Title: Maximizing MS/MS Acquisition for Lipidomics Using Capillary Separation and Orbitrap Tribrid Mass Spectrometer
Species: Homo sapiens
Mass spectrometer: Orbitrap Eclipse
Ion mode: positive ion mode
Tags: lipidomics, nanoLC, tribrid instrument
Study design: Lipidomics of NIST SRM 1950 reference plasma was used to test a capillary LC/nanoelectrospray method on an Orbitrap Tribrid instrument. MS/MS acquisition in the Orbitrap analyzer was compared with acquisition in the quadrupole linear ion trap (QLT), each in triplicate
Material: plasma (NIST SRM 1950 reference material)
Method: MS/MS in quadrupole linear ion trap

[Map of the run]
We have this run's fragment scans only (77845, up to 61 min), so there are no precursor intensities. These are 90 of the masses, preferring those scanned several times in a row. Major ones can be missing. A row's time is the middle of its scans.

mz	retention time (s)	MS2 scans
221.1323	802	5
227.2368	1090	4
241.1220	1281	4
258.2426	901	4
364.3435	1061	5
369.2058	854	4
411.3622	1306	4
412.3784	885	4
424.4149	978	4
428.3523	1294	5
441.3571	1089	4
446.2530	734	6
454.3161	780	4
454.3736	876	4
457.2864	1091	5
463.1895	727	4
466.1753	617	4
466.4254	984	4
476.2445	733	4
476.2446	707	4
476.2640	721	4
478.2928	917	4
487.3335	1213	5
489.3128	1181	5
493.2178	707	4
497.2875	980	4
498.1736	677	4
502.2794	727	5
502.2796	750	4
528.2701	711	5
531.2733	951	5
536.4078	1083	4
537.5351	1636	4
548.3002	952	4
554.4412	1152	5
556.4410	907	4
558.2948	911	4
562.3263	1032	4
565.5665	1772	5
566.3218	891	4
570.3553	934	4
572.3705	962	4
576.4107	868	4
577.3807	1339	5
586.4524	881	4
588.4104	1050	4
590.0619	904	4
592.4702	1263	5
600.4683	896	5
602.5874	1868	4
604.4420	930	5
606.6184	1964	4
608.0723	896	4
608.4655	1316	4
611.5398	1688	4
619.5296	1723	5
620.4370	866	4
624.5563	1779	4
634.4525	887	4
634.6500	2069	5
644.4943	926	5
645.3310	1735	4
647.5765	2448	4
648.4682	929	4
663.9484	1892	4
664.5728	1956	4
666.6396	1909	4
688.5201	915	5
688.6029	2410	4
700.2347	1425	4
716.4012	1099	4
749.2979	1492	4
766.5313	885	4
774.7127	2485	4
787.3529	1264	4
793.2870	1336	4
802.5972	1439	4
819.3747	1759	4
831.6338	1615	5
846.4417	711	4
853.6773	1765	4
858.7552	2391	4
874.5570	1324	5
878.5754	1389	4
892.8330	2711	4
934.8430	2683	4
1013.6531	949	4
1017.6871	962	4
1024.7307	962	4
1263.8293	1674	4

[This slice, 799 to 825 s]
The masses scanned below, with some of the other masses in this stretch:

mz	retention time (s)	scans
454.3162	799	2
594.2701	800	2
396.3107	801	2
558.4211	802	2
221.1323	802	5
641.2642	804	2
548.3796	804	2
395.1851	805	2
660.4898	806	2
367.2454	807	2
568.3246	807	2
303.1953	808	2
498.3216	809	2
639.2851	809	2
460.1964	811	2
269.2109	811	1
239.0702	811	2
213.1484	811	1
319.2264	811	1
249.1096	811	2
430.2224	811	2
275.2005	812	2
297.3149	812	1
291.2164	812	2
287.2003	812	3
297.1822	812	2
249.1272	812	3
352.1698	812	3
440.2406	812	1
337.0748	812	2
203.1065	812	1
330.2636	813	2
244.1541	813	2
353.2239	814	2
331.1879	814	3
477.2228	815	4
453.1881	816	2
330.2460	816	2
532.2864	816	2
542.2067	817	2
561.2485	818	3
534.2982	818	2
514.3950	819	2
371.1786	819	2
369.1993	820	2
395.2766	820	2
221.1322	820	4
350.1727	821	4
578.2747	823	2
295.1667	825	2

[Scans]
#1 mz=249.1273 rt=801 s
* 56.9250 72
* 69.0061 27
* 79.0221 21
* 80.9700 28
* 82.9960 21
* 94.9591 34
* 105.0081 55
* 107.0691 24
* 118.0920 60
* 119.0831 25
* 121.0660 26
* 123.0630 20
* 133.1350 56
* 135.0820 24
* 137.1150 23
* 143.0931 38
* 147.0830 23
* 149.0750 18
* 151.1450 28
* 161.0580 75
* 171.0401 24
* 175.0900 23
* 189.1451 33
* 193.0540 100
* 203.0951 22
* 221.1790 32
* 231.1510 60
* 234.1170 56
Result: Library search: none. No formula scored well.

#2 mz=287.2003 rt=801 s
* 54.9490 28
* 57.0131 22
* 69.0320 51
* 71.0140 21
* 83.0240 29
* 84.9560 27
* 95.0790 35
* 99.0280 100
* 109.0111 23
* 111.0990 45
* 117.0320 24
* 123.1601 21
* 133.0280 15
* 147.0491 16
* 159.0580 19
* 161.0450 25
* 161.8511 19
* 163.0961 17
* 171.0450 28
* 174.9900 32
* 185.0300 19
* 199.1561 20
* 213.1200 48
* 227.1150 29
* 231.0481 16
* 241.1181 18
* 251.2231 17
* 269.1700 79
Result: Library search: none. No formula scored well. Precursor loses HCl to 251.2231.

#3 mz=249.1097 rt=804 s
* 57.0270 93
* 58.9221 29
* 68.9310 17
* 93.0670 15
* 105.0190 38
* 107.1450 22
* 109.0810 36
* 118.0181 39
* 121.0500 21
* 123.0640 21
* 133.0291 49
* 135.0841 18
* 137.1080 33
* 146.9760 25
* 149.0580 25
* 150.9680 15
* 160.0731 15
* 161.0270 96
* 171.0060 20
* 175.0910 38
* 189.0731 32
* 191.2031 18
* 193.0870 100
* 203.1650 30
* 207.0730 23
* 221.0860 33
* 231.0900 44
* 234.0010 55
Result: Composition C12H18NaO4+; not identified further. This ion alone may not settle the call.

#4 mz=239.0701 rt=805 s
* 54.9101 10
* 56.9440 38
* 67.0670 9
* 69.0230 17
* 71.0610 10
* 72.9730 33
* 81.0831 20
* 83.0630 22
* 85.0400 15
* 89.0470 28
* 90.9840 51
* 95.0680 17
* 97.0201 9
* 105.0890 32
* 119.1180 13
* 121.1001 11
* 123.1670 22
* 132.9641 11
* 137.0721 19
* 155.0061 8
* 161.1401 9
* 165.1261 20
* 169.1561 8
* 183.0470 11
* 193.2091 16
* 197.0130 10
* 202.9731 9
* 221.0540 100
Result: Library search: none. No formula scored well.

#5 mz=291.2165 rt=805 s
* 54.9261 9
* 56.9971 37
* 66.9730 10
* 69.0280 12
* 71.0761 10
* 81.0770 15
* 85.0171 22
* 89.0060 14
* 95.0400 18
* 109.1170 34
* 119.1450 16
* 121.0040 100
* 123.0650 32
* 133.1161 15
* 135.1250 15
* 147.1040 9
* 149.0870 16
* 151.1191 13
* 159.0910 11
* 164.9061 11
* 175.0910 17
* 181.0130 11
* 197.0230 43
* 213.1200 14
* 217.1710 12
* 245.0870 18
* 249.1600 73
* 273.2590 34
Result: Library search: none. No formula scored well.

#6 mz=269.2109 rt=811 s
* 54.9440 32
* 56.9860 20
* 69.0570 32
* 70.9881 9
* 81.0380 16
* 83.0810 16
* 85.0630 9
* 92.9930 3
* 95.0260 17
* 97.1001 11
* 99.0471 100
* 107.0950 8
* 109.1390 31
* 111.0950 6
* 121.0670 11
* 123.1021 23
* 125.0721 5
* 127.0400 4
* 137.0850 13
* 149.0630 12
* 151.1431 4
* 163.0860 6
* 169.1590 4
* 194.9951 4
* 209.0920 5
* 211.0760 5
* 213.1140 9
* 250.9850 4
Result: Composition C16H29O3+; not identified further. A better scan would help confirm this. Some main peaks are unassigned, so the spectrum may be mixed.

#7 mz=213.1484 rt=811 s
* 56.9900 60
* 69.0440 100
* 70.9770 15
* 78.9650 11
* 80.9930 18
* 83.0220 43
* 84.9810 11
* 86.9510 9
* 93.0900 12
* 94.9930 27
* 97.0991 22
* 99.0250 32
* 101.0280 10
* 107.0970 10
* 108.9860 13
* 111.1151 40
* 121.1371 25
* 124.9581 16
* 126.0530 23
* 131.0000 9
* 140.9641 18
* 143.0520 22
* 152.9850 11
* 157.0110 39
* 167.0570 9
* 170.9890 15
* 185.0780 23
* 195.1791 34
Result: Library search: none. No formula scored well.

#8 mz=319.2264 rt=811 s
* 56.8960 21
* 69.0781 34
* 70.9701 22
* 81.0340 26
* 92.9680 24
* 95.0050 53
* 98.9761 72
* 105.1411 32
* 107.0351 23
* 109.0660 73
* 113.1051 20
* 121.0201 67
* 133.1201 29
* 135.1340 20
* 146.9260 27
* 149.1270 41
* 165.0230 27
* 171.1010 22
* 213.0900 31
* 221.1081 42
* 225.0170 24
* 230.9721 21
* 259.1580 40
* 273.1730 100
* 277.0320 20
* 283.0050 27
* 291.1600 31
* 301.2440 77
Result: Best ion formula, uncertain: C20H31O3+.

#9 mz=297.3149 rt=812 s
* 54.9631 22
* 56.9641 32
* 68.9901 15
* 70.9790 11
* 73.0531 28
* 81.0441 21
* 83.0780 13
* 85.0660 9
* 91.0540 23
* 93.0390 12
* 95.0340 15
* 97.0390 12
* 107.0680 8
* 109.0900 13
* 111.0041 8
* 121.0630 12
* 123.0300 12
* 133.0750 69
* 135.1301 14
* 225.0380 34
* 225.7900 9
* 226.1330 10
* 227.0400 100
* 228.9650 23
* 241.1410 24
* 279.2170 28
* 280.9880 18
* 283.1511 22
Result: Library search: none. No formula scored well.

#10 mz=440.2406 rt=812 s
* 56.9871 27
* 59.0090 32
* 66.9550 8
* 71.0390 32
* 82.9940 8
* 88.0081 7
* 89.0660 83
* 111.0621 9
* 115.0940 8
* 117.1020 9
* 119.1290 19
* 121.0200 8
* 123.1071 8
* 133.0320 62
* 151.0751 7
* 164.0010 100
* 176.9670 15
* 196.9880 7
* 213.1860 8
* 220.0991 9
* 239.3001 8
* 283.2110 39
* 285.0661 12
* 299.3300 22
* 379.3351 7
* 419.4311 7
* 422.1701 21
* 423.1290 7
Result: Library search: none. No formula scored well.

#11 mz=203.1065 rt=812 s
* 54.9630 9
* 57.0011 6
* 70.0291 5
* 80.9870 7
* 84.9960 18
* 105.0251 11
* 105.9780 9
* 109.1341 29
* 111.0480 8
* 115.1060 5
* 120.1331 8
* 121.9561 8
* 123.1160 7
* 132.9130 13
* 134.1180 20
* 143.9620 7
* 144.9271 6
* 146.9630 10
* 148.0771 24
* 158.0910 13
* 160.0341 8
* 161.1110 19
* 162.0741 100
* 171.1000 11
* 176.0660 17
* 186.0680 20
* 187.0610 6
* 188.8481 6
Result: Best ion formula, uncertain: C13H15O2+. This ion alone may not settle the call. Some main peaks are unassigned, so the spectrum may be mixed.

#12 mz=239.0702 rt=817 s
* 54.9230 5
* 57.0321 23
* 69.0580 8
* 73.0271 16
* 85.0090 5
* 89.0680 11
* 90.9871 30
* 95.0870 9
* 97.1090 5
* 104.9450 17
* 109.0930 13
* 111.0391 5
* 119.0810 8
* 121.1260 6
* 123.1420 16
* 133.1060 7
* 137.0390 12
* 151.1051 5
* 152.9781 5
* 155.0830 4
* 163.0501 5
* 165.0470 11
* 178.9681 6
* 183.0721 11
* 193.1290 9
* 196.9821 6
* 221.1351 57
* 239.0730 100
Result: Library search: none. No formula scored well.

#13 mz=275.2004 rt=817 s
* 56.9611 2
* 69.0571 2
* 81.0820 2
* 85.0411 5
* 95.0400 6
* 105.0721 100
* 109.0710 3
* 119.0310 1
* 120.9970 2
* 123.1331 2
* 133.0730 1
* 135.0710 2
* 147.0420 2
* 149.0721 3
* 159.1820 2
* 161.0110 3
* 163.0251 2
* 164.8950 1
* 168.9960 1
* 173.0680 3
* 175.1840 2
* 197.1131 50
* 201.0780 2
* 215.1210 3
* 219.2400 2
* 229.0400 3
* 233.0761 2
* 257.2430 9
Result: Best ion formula, uncertain: C18H27O2+. Some main peaks are unassigned, so the spectrum may be mixed.

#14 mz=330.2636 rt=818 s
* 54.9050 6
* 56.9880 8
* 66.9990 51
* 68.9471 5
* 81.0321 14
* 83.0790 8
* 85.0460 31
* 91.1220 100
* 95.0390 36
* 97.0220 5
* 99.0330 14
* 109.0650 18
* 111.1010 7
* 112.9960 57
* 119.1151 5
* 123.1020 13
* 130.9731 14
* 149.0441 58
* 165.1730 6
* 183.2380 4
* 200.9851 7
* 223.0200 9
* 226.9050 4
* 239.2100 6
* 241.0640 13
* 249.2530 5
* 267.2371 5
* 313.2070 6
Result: Best ion formula, uncertain: C18H36NO4+. Some main peaks are unassigned, so the spectrum may be mixed.

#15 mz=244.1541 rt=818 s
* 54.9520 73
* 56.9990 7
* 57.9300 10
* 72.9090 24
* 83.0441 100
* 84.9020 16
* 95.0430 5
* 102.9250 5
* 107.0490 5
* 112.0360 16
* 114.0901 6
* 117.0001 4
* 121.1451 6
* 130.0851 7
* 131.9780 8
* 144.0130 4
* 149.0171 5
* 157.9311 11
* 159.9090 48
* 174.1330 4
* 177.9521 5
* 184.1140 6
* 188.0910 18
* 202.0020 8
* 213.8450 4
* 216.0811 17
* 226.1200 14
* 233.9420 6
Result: Best ion formula, uncertain: C12H22NO4+. This ion alone may not settle the call. Some main peaks are unassigned, so the spectrum may be mixed.

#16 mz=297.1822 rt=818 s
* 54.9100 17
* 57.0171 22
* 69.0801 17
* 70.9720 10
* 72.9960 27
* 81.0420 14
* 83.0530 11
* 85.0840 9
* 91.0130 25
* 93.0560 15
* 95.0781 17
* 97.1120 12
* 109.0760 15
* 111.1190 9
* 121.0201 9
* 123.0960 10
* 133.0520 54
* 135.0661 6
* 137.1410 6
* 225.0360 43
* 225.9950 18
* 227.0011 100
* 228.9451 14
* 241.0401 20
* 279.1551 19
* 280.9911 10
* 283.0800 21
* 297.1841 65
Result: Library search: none. No formula scored well.

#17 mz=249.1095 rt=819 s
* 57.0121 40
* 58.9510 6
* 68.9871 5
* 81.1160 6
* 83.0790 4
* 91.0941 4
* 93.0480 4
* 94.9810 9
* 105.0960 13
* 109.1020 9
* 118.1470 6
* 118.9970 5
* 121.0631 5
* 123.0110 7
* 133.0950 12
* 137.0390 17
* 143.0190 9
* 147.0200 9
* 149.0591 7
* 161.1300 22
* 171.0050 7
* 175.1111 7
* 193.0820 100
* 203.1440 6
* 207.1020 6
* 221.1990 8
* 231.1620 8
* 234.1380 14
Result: Best ion formula, uncertain: C12H18NaO4+.
Peak formulas, by exact mass: 149.0591: C9H9O2+ | 175.1111: C12H15O+ | 193.0820: C9H14NaO3+ (loss of C3H4O)

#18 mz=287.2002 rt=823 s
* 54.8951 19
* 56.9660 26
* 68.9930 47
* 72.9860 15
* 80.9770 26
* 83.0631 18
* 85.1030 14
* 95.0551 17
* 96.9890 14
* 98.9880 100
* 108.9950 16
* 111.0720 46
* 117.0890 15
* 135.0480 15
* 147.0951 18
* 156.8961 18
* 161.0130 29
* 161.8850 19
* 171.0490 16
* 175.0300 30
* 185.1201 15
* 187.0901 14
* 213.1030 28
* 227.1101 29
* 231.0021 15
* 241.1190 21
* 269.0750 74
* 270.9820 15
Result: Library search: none. No formula scored well.

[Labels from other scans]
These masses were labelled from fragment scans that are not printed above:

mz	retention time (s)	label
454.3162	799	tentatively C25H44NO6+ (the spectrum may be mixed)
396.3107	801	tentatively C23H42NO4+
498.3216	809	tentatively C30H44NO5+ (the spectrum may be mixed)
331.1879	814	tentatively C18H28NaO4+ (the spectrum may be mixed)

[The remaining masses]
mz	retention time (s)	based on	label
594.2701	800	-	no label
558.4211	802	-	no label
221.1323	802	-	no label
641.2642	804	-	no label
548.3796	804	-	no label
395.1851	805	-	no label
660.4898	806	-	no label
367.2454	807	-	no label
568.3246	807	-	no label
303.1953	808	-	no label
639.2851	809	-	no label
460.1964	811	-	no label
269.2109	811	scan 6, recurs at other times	probably C16H29O3+ (the spectrum may be mixed) (perhaps background, or a peak's tail)
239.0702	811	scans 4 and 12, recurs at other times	no label (perhaps background, or a peak's tail)
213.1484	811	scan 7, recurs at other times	no label (perhaps background, or a peak's tail)
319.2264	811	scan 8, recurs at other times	tentatively C20H31O3+ (perhaps background, or a peak's tail)
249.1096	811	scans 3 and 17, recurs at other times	probably C12H18NaO4+ (perhaps background, or a peak's tail)
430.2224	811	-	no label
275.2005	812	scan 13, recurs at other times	tentatively C18H27O2+ (the spectrum may be mixed) (perhaps background, or a peak's tail)
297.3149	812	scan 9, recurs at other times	no label (perhaps background, or a peak's tail)
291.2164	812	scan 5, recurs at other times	no label (perhaps background, or a peak's tail)
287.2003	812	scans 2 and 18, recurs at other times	no label (perhaps background, or a peak's tail)
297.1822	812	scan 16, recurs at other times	no label (perhaps background, or a peak's tail)
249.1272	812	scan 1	no label
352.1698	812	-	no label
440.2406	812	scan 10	no label
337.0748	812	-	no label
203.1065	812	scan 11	tentatively C13H15O2+ (the spectrum may be mixed)
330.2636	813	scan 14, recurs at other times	tentatively C18H36NO4+ (the spectrum may be mixed) (perhaps background, or a peak's tail)
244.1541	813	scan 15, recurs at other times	tentatively C12H22NO4+ (the spectrum may be mixed) (perhaps background, or a peak's tail)
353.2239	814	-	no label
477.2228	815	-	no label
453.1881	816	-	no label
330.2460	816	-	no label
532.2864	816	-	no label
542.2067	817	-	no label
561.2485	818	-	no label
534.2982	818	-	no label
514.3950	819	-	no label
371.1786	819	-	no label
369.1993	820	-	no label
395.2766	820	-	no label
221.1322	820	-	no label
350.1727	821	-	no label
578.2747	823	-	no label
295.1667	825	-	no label